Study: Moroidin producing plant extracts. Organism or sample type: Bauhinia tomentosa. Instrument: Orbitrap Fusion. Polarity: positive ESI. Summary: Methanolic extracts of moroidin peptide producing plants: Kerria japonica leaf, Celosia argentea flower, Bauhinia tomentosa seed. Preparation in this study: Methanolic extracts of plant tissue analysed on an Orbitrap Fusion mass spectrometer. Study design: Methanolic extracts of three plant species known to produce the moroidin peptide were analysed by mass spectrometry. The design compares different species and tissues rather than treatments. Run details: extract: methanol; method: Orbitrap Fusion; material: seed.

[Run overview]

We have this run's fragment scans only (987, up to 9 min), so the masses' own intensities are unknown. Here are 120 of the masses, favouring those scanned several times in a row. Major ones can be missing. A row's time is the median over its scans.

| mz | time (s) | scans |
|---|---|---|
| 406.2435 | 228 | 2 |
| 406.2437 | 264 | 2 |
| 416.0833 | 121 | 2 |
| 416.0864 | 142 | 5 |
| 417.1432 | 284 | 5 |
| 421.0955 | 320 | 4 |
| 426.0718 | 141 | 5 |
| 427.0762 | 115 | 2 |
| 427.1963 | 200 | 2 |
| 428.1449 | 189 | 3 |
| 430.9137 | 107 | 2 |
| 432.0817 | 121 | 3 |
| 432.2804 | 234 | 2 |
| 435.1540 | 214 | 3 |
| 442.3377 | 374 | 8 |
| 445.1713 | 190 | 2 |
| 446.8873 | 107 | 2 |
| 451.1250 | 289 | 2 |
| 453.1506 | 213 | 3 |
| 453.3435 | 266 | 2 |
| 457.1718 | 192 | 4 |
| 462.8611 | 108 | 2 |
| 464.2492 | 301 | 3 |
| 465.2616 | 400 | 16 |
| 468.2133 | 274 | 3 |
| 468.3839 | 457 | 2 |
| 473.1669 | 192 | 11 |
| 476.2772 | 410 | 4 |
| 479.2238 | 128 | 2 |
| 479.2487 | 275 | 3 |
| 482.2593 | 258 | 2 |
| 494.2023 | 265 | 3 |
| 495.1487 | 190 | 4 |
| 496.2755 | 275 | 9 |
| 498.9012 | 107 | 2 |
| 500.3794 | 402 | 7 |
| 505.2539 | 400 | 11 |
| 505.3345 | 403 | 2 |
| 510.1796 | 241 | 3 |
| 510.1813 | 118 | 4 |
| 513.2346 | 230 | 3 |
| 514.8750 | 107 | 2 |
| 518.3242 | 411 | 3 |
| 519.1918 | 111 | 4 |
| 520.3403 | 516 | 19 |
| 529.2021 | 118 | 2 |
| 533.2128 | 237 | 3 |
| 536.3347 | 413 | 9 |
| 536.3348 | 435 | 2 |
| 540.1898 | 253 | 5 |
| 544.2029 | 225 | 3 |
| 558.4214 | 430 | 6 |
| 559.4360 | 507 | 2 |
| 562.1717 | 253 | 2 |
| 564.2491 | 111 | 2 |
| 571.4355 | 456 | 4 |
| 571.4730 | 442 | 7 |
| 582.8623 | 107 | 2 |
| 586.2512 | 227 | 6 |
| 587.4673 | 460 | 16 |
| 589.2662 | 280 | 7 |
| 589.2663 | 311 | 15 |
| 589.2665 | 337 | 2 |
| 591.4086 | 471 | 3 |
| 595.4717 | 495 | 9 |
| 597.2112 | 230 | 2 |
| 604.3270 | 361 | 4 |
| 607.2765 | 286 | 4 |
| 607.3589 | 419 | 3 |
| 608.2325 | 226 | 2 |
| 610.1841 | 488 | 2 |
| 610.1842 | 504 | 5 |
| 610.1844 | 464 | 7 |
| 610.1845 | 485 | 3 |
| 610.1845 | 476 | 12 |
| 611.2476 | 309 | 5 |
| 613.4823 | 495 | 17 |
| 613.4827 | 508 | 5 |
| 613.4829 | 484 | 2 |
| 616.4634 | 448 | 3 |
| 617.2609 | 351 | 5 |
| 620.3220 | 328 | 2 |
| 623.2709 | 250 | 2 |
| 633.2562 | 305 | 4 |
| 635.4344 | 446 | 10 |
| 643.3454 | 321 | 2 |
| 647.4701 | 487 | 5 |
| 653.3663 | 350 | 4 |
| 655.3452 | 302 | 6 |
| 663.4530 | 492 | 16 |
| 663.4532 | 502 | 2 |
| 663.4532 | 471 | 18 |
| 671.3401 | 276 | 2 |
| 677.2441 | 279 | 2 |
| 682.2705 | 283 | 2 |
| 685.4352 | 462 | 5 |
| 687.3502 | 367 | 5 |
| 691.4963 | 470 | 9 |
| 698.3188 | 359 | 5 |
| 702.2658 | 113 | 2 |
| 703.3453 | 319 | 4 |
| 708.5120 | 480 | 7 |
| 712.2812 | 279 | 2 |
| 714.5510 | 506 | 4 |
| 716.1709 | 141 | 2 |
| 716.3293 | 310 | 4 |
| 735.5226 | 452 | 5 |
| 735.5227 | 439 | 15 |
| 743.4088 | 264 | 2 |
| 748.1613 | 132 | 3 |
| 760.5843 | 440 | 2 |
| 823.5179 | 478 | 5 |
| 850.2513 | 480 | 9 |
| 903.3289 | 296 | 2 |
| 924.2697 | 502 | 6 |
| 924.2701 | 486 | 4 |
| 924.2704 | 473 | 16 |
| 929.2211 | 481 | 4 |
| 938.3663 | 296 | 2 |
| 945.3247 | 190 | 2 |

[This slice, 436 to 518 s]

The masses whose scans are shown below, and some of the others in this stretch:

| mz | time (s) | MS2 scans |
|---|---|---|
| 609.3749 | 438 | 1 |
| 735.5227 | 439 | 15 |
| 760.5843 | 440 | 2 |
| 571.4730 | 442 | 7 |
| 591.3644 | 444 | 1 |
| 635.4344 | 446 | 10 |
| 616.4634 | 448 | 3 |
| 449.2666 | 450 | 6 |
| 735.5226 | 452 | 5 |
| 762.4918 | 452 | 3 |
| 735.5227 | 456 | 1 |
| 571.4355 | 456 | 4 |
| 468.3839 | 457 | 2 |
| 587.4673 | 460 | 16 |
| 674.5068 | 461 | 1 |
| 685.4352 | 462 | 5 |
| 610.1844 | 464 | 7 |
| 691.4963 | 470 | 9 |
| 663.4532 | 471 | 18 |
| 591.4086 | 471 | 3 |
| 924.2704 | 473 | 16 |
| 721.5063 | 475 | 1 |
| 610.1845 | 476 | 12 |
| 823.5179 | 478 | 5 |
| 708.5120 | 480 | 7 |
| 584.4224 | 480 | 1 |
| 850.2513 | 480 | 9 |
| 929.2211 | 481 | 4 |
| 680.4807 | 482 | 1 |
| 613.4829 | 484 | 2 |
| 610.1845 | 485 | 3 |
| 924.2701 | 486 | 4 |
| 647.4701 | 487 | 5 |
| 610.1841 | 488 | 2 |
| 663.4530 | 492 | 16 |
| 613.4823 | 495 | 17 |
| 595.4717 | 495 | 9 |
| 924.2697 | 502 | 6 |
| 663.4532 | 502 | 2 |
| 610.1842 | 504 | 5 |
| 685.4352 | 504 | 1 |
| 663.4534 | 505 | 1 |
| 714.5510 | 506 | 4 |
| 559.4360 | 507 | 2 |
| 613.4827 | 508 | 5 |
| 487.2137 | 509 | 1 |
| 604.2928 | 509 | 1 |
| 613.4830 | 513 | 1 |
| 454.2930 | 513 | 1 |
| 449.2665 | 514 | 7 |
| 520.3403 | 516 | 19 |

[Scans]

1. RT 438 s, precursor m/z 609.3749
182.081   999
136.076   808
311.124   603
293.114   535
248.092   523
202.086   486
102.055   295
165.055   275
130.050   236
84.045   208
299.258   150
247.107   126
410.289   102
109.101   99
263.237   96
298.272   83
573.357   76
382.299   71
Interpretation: Tentative composition C32H53N2O9+.
Peak assignments: m/z 84.045 C4H6NO+; m/z 102.055 C4H8NO2+; m/z 109.101 C8H13+; m/z 130.050 C5H8NO3+; m/z 136.076 C8H10NO+; m/z 165.055 C9H9O3+; m/z 182.081 C9H12NO3+; m/z 202.086 C12H12NO2+; m/z 247.107 C13H15N2O3+; m/z 248.092 C13H14NO4+; m/z 263.237 C18H31O+; m/z 293.114 C14H17N2O5+; m/z 299.258 C18H35O3+; m/z 311.124 C14H19N2O6+

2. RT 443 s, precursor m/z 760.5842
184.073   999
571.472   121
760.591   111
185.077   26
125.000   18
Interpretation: C42H83NO8P+; most likely C42H82NO8P as [M+H]+. No structure assigned. Class: Glycerophospholipids.
Peak assignments: m/z 184.073 C5H15NO4P+; m/z 760.591 precursor

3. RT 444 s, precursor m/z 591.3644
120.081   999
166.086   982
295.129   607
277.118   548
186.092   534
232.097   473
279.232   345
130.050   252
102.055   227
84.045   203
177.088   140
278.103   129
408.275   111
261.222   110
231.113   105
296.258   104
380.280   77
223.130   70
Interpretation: C32H51N2O8+; most likely C32H50N2O8 as [M+H]+. No structure assigned. Class: Carboxylic acids and derivatives.
Peak assignments: m/z 84.045 C4H6NO+; m/z 102.055 C4H8NO2+; m/z 120.081 C8H10N+; m/z 130.050 C5H8NO3+; m/z 166.086 C9H12NO2+; m/z 177.088 C6H13N2O4+; m/z 186.092 C12H12NO+; m/z 231.113 C13H15N2O2+; m/z 232.097 C13H14NO3+; m/z 261.222 C18H29O+; m/z 277.118 C14H17N2O4+; m/z 278.103 C14H16NO5+; m/z 279.232 C18H31O2+; m/z 295.129 C14H19N2O5+; m/z 296.258 C18H34NO2+; m/z 380.280 C22H38NO4+; m/z 408.275 C23H38NO5+ (loss of C9H13NO3)
Possible structures for C32H50N2O8 [M+H]+ (probability): O=C(O)CCCCCCCCCCCCCCCCC(=O)NC(CCC(=O)NC(Cc1ccccc1)C(=O)O)C(=O)O (in silico), p=18%; not listed, p=82%

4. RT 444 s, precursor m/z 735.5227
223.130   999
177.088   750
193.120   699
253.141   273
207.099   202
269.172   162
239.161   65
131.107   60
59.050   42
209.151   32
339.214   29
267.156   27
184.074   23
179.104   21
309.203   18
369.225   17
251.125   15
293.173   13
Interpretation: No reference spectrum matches. Ranked ion formulas (unconfirmed): C37H76NaO12+, score 0.23. Fragments with one fitting formula: 131.107 C7H15O2+.

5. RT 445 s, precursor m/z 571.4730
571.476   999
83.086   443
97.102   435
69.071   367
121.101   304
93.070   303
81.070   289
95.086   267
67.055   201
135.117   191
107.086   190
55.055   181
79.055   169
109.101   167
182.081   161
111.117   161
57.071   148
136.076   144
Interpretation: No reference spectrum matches. No confident formula. Fragments with one fitting formula: 136.076 C8H10NO+, 135.117 C10H15+, 121.101 C9H13+, 111.117 C8H15+, 109.101 C8H13+, 107.086 C8H11+, 97.102 C7H13+, 95.086 C7H11+, 93.070 C7H9+. Often a marker: 136.076 (tyrosine immonium); isomers are possible.

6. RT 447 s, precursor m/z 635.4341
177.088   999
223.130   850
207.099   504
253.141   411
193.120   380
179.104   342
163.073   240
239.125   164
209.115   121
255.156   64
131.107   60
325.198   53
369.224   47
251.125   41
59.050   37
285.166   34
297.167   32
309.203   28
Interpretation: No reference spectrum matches. No confident formula. Fragments with one fitting formula: 131.107 C7H15O2+.

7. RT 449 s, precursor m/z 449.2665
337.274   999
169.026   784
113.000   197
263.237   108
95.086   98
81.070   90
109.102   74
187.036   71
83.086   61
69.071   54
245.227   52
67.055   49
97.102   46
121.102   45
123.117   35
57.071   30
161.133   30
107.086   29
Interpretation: [M+H]+ of C22H41O7P; a weak lead is CCCCCC=CCC=CCCCCCCCC(=O)OCC(O)COP(=O)(O)OC or something close to it. Class: Glycerophospholipids.
Peak assignments: m/z 67.055 C5H7+; m/z 69.071 C5H9+; m/z 81.070 C6H9+; m/z 83.086 C6H11+; m/z 95.086 C7H11+; m/z 97.102 C7H13+; m/z 109.102 C8H13+; m/z 113.000 CH6O4P+; m/z 121.102 C9H13+; m/z 169.026 C4H10O5P+; m/z 187.036 C4H12O6P+; m/z 245.227 C18H29+; m/z 263.237 C18H31O+ (loss of C4H11O6P); m/z 337.274 C21H37O3+ (loss of CH5O4P)
Possible structures for C22H41O7P [M+H]+ (probability): CCCCCC=CCC=CCCCCCCCC(=O)OCC(O)COP(=O)(O)OC, p=46%; CCCCCC=CCC=CCCCCCCCC(=O)OC(CO)COP(=O)(O)OC (in silico), p=6%; not listed, p=48%

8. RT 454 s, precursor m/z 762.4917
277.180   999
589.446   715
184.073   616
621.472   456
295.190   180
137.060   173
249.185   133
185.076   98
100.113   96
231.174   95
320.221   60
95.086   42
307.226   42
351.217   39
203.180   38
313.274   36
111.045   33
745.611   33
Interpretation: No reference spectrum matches. No confident formula. Neutral losses: C2H8NO4P to 621.472. Fragments with one fitting formula: 100.113 C6H14N+.

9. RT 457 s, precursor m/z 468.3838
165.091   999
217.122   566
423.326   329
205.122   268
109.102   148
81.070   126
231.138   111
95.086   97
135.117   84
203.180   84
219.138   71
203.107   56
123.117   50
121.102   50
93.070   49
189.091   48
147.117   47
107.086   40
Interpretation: Level 4: C31H50NO2+.
Peak assignments: m/z 81.070 C6H9+; m/z 93.070 C7H9+; m/z 95.086 C7H11+; m/z 109.102 C8H13+; m/z 121.102 C9H13+; m/z 123.117 C9H15+; m/z 135.117 C10H15+; m/z 147.117 C11H15+; m/z 165.091 C10H13O2+; m/z 189.091 C12H13O2+; m/z 203.107 C13H15O2+; m/z 203.180 C15H23+; m/z 205.122 C13H17O2+; m/z 217.122 C14H17O2+; m/z 219.138 C14H19O2+; m/z 231.138 C15H19O2+; m/z 423.326 C29H43O2+ (loss of C2H7N)

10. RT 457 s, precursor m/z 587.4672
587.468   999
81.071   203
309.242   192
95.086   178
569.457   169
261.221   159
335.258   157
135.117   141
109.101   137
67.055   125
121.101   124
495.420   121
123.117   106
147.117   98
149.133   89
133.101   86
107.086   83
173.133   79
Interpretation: Tentative composition C37H63O5+. Class: Glycerolipids.
Peak assignments: m/z 67.055 C5H7+; m/z 81.071 C6H9+; m/z 95.086 C7H11+; m/z 107.086 C8H11+; m/z 109.101 C8H13+; m/z 121.101 C9H13+; m/z 123.117 C9H15+; m/z 133.101 C10H13+; m/z 135.117 C10H15+; m/z 147.117 C11H15+; m/z 149.133 C11H17+; m/z 173.133 C13H17+; m/z 261.221 C18H29O+; m/z 309.242 C19H33O3+; m/z 335.258 C21H35O3+; m/z 495.420 C34H55O2+ (loss of C3H8O3); m/z 569.457 C37H61O4+ (loss of H2O); m/z 587.468 precursor

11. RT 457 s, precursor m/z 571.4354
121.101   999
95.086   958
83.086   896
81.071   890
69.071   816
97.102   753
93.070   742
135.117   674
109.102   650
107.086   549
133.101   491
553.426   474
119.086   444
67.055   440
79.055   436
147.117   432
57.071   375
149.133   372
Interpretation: The ion is C36H59O5+.
Peak assignments: m/z 57.071 C4H9+; m/z 67.055 C5H7+; m/z 69.071 C5H9+; m/z 79.055 C6H7+; m/z 81.071 C6H9+; m/z 83.086 C6H11+; m/z 93.070 C7H9+; m/z 95.086 C7H11+; m/z 97.102 C7H13+; m/z 107.086 C8H11+; m/z 109.102 C8H13+; m/z 119.086 C9H11+; m/z 121.101 C9H13+; m/z 133.101 C10H13+; m/z 135.117 C10H15+; m/z 147.117 C11H15+; m/z 149.133 C11H17+; m/z 553.426 C36H57O4+ (loss of H2O)

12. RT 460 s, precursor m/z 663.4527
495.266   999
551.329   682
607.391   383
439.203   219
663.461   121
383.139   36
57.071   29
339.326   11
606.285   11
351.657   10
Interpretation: [M+H]+, C42H63O4P, CC(C)(C)c1ccc(OP(=O)(Oc2ccc(C(C)(C)C)cc2C(C)(C)C)Oc2ccc(C(C)(C)C)cc2C(C)(C)C)c(C(C)(C)C)c1, Tris(2,4-di-tert-butylphenyl)phosphate [level 2].
Peak assignments: m/z 439.203 C26H32O4P+; m/z 495.266 C30H40O4P+ (loss of C12H24); m/z 551.329 C34H48O4P+ (loss of C8H16); m/z 607.391 C38H56O4P+ (loss of C4H8); m/z 663.461 precursor

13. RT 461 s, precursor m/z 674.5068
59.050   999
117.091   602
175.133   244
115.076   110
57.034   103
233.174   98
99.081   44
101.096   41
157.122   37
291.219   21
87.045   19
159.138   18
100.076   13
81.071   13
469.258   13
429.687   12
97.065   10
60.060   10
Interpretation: Best structure, with high confidence: PPG (11), CC(O)COC(C)COC(C)COC(C)COC(C)COC(C)COC(C)COC(C)COC(C)COC(C)COC(C)CO (C33H68O12, [M+NH4]+). Class: Organooxygen compounds.
Peak assignments: m/z 57.034 C3H5O+; m/z 59.050 C3H7O+; m/z 99.081 C6H11O+; m/z 101.096 C6H13O+; m/z 115.076 C6H11O2+; m/z 117.091 C6H13O2+; m/z 175.133 C9H19O3+; m/z 233.174 C12H25O4+
Possible structures for C33H68O12 [M+NH4]+ (probability): PPG (11), CC(O)COC(C)COC(C)COC(C)COC(C)COC(C)COC(C)COC(C)COC(C)COC(C)COC(C)CO, p=94%; not listed, p=6%

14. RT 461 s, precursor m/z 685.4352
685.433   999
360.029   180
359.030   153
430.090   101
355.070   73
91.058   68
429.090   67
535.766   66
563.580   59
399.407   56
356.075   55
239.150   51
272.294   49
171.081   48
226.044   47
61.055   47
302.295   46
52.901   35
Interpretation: The ion is C42H63NaO4P+. Another ion of the same compound would help confirm this.

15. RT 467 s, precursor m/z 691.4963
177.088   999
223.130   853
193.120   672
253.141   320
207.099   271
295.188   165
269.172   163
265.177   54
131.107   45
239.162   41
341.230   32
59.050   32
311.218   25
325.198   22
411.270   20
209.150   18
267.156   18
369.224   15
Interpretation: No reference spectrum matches. No confident formula.

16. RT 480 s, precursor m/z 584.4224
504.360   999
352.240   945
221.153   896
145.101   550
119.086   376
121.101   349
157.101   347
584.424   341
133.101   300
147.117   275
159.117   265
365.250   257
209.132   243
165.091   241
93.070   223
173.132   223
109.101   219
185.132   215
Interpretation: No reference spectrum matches. Ranked ion formulas (unconfirmed): C36H59NO3P+, score 0.08. Fragments with one fitting formula: 173.132 C13H17+, 159.117 C12H15+, 157.101 C12H13+, 147.117 C11H15+, 145.101 C11H13+, 133.101 C10H13+, 121.101 C9H13+, 119.086 C9H11+, 109.101 C8H13+, 93.070 C7H9+.

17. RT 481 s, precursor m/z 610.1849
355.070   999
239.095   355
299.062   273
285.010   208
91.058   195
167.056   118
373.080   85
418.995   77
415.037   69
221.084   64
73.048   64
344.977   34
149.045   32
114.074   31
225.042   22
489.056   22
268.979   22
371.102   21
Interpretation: Reads as siloxane background ion.

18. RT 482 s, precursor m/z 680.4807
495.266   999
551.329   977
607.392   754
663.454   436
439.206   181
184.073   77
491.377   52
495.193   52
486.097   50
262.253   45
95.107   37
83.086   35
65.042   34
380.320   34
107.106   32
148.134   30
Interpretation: Likely Tris(2,4-di-tert-butylphenyl)phosphate, CC(C)(C)c1ccc(OP(=O)(Oc2ccc(C(C)(C)C)cc2C(C)(C)C)Oc2ccc(C(C)(C)C)cc2C(C)(C)C)c(C(C)(C)C)c1 (C42H63O4P, [M+NH4]+). Class: Organic phosphoric acids and derivatives.
Peak assignments: m/z 184.073 C5H15NO4P+; m/z 262.253 C18H32N+; m/z 495.266 C30H40O4P+ (loss of C12H27N); m/z 551.329 C34H48O4P+ (loss of C8H19N); m/z 607.392 C38H56O4P+ (loss of C4H11N); m/z 663.454 C42H64O4P+ (loss of NH3)
Possible structures for C42H63O4P [M+NH4]+ (probability): Tris(2,4-di-tert-butylphenyl)phosphate, CC(C)(C)c1ccc(OP(=O)(Oc2ccc(C(C)(C)C)cc2C(C)(C)C)Oc2ccc(C(C)(C)C)cc2C(C)(C)C)c(C(C)(C)C)c1, p=70%; tris(3,5-ditert-butylphenyl) phosphate, CC(C)(C)c1cc(OP(=O)(Oc2cc(C(C)(C)C)cc(C(C)(C)C)c2)Oc2cc(C(C)(C)C)cc(C(C)(C)C)c2)cc(C(C)(C)C)c1, p=4%; not listed, p=26%

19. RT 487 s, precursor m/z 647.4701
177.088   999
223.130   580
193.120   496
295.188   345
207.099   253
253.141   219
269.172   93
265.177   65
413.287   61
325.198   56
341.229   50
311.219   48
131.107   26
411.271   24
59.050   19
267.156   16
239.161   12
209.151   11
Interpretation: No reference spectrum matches. Ranked ion formulas (unconfirmed): C33H68NaO10+, score 0.18.

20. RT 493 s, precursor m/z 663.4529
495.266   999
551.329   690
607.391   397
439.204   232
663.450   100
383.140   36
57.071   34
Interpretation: Level 2: Tris(2,4-di-tert-butylphenyl)phosphate | C42H63O4P | [M+H]+ | CC(C)(C)c1ccc(OP(=O)(Oc2ccc(C(C)(C)C)cc2C(C)(C)C)Oc2ccc(C(C)(C)C)cc2C(C)(C)C)c(C(C)(C)C)c1. Class: Organic phosphoric acids and derivatives.
Peak assignments: m/z 439.204 C26H32O4P+; m/z 495.266 C30H40O4P+ (loss of C12H24); m/z 551.329 C34H48O4P+ (loss of C8H16); m/z 607.391 C38H56O4P+ (loss of C4H8); m/z 663.450 precursor

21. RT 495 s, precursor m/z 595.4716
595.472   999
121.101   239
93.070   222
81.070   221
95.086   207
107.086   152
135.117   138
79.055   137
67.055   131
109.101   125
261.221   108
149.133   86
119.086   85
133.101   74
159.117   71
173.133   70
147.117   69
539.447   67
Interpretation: The ion is C39H63O4+. Class: Glycerolipids.
Peak assignments: m/z 67.055 C5H7+; m/z 79.055 C6H7+; m/z 81.070 C6H9+; m/z 93.070 C7H9+; m/z 95.086 C7H11+; m/z 107.086 C8H11+; m/z 109.101 C8H13+; m/z 119.086 C9H11+; m/z 121.101 C9H13+; m/z 133.101 C10H13+; m/z 135.117 C10H15+; m/z 147.117 C11H15+; m/z 149.133 C11H17+; m/z 159.117 C12H15+; m/z 173.133 C13H17+; m/z 261.221 C18H29O+; m/z 539.447 C36H59O3+ (loss of C3H4O); m/z 595.472 precursor

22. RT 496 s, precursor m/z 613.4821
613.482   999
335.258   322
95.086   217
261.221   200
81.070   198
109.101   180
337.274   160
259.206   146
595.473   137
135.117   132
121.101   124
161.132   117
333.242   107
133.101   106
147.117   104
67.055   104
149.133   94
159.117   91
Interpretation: The ion is C39H65O5+. Class: Glycerolipids.
Peak assignments: m/z 67.055 C5H7+; m/z 81.070 C6H9+; m/z 95.086 C7H11+; m/z 109.101 C8H13+; m/z 121.101 C9H13+; m/z 133.101 C10H13+; m/z 135.117 C10H15+; m/z 147.117 C11H15+; m/z 149.133 C11H17+; m/z 159.117 C12H15+; m/z 161.132 C12H17+; m/z 259.206 C18H27O+; m/z 261.221 C18H29O+; m/z 333.242 C21H33O3+; m/z 335.258 C21H35O3+; m/z 337.274 C21H37O3+; m/z 595.473 C39H63O4+ (loss of H2O); m/z 613.482 precursor

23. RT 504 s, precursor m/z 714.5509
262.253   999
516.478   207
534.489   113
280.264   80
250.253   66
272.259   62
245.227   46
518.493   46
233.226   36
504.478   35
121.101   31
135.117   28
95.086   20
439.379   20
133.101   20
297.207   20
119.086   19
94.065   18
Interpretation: C40H76NO9+; most likely C40H75NO9 as [M+H]+. No structure assigned. Class: Sphingolipids.
Peak assignments: m/z 245.227 C18H29+; m/z 250.253 C17H32N+; m/z 262.253 C18H32N+; m/z 272.259 C16H34NO2+; m/z 280.264 C18H34NO+; m/z 516.478 C34H62NO2+ (loss of C6H14O7); m/z 518.493 C34H64NO2+ (loss of C6H12O7); m/z 534.489 C34H64NO3+ (loss of C6H12O6)

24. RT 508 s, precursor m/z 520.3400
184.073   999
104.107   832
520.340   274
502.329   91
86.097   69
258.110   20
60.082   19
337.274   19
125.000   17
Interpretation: [M+H]+ of LPC 18:2, C26H50NO7P (rule-based lipid annotation).
Peak assignments: m/z 86.097 C5H12N+; m/z 104.107 C5H14NO+; m/z 184.073 C5H15NO4P+; m/z 502.329 C26H49NO6P+ (loss of H2O); m/z 520.340 precursor

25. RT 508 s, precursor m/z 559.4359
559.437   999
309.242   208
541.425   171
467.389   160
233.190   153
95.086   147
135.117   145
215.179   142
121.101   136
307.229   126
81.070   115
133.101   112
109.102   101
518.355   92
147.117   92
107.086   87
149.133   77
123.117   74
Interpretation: The ion is C35H59O5+.
Peak assignments: m/z 81.070 C6H9+; m/z 95.086 C7H11+; m/z 107.086 C8H11+; m/z 109.102 C8H13+; m/z 121.101 C9H13+; m/z 123.117 C9H15+; m/z 133.101 C10H13+; m/z 135.117 C10H15+; m/z 147.117 C11H15+; m/z 149.133 C11H17+; m/z 215.179 C16H23+; m/z 233.190 C16H25O+; m/z 309.242 C19H33O3+; m/z 467.389 C32H51O2+ (loss of C3H8O3); m/z 541.425 C35H57O4+ (loss of H2O); m/z 559.437 precursor

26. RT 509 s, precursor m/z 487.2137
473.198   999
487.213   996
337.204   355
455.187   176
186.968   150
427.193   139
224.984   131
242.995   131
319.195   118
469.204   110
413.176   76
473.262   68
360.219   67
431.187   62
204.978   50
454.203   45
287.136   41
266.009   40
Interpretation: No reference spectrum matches. No confident formula. Neutral losses: H2O to 469.204, CH4O to 455.187, C2H4O2 to 427.193.

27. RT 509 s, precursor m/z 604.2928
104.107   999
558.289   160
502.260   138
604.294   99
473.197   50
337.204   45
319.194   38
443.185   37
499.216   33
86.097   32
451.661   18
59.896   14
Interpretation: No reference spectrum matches. No confident formula. Neutral losses: CH2O2 to 558.289. Fragments with one fitting formula: 104.107 C5H14NO+. Often a marker: 104.107 (choline); isomers are possible.

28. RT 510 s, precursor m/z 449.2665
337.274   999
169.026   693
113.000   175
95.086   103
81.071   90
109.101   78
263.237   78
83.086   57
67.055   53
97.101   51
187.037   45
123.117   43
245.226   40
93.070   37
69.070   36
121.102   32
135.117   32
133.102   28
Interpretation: C22H42O7P+; most likely C22H41O7P as [M+H]+. No structure assigned. Class: Glycerophospholipids.
Peak assignments: m/z 67.055 C5H7+; m/z 81.071 C6H9+; m/z 83.086 C6H11+; m/z 95.086 C7H11+; m/z 97.101 C7H13+; m/z 109.101 C8H13+; m/z 113.000 CH6O4P+; m/z 123.117 C9H15+; m/z 169.026 C4H10O5P+; m/z 187.037 C4H12O6P+; m/z 263.237 C18H31O+ (loss of C4H11O6P); m/z 337.274 C21H37O3+ (loss of CH5O4P)
Possible structures for C22H41O7P [M+H]+ (probability): CCCCCC=CCC=CCCCCCCCC(=O)OCC(O)COP(=O)(O)OC, p=44%; CCCCCC=CCC=CCCCCCCCC(=O)OC(CO)COP(=O)(O)OC (in silico), p=5%; not listed, p=51%

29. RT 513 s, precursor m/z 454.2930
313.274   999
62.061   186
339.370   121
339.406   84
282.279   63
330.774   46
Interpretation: Lipid: LPE 16:0 (C21H44NO7P, [M+H]+).
Peak assignments: m/z 62.061 C2H8NO+; m/z 282.279 C18H36NO+ (loss of C3H9O6P); m/z 313.274 C19H37O3+ (loss of C2H8NO4P)

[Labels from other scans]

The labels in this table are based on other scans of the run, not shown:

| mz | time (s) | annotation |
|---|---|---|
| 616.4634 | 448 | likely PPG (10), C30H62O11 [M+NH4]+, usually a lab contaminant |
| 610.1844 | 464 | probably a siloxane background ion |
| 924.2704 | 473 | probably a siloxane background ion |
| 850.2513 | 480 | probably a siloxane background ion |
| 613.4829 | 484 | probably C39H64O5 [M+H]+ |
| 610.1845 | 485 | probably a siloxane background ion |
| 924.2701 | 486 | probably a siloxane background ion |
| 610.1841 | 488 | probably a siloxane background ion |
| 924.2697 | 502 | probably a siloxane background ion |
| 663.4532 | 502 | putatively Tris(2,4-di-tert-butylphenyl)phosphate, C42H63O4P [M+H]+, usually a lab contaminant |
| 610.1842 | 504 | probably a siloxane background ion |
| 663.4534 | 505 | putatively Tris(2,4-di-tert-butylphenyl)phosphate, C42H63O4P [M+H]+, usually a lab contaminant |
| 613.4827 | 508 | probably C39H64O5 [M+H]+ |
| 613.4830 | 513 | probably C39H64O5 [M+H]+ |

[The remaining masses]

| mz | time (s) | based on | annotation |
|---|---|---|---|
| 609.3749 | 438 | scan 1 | tentatively C32H53N2O9+ |
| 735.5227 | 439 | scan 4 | unknown |
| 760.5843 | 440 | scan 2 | probably C42H82NO8P [M+H]+ |
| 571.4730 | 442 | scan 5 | unknown |
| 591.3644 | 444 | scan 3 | probably C32H50N2O8 [M+H]+ |
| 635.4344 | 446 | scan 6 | unknown |
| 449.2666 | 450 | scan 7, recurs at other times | tentatively CCCCCC=CCC=CCCCCCCCC(=O)OCC(O)COP(=O)(O)OC or an isomer, C22H41O7P [M+H]+ (perhaps background, or a peak's tail) |
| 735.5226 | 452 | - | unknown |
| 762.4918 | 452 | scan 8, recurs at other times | unknown (perhaps background, or a peak's tail) |
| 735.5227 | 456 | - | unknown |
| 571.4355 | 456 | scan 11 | C36H59O5+ |
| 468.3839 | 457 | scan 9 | C31H50NO2+ |
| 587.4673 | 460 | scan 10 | tentatively C37H63O5+ |
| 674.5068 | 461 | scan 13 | PPG (11), C33H68O12 [M+NH4]+, usually a lab contaminant |
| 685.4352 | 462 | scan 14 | probably C42H63NaO4P+ |
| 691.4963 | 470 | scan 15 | unknown |
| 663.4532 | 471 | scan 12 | putatively Tris(2,4-di-tert-butylphenyl)phosphate, C42H63O4P [M+H]+, usually a lab contaminant |
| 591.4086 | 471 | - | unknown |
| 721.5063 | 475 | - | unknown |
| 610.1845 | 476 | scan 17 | probably a siloxane background ion |
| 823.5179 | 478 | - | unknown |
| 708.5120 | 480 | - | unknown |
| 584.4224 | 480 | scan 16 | unknown |
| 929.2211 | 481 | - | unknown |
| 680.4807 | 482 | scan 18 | likely Tris(2,4-di-tert-butylphenyl)phosphate, C42H63O4P [M+NH4]+, usually a lab contaminant |
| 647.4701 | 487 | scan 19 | unknown |
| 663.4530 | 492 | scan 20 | putatively Tris(2,4-di-tert-butylphenyl)phosphate, C42H63O4P [M+H]+, usually a lab contaminant |
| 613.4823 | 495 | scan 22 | C39H65O5+ |
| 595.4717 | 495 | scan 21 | C39H63O4+ |
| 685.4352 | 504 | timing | probably [M+Na]+ of the molecule that gives 663.4532 (putatively Tris(2,4-di-tert-butylphenyl)phosphate), usually a lab contaminant |
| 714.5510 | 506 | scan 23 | probably C40H75NO9 [M+H]+ |
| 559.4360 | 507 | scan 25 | C35H59O5+ |
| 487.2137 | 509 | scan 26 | unknown |
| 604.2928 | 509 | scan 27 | unknown |
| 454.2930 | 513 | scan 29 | LPE 16:0, C21H44NO7P [M+H]+ |
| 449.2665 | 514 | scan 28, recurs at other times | probably C22H41O7P [M+H]+ (perhaps background, or a peak's tail) |
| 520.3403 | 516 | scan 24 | LPC 18:2, C26H50NO7P [M+H]+ |

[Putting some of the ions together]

- At 502 s, 2 masses probably come from one molecule, putatively Tris(2,4-di-tert-butylphenyl)phosphate (C42H63O4P), usually a lab contaminant: 663.4532 [M+H]+ and 685.4352 [M+Na]+.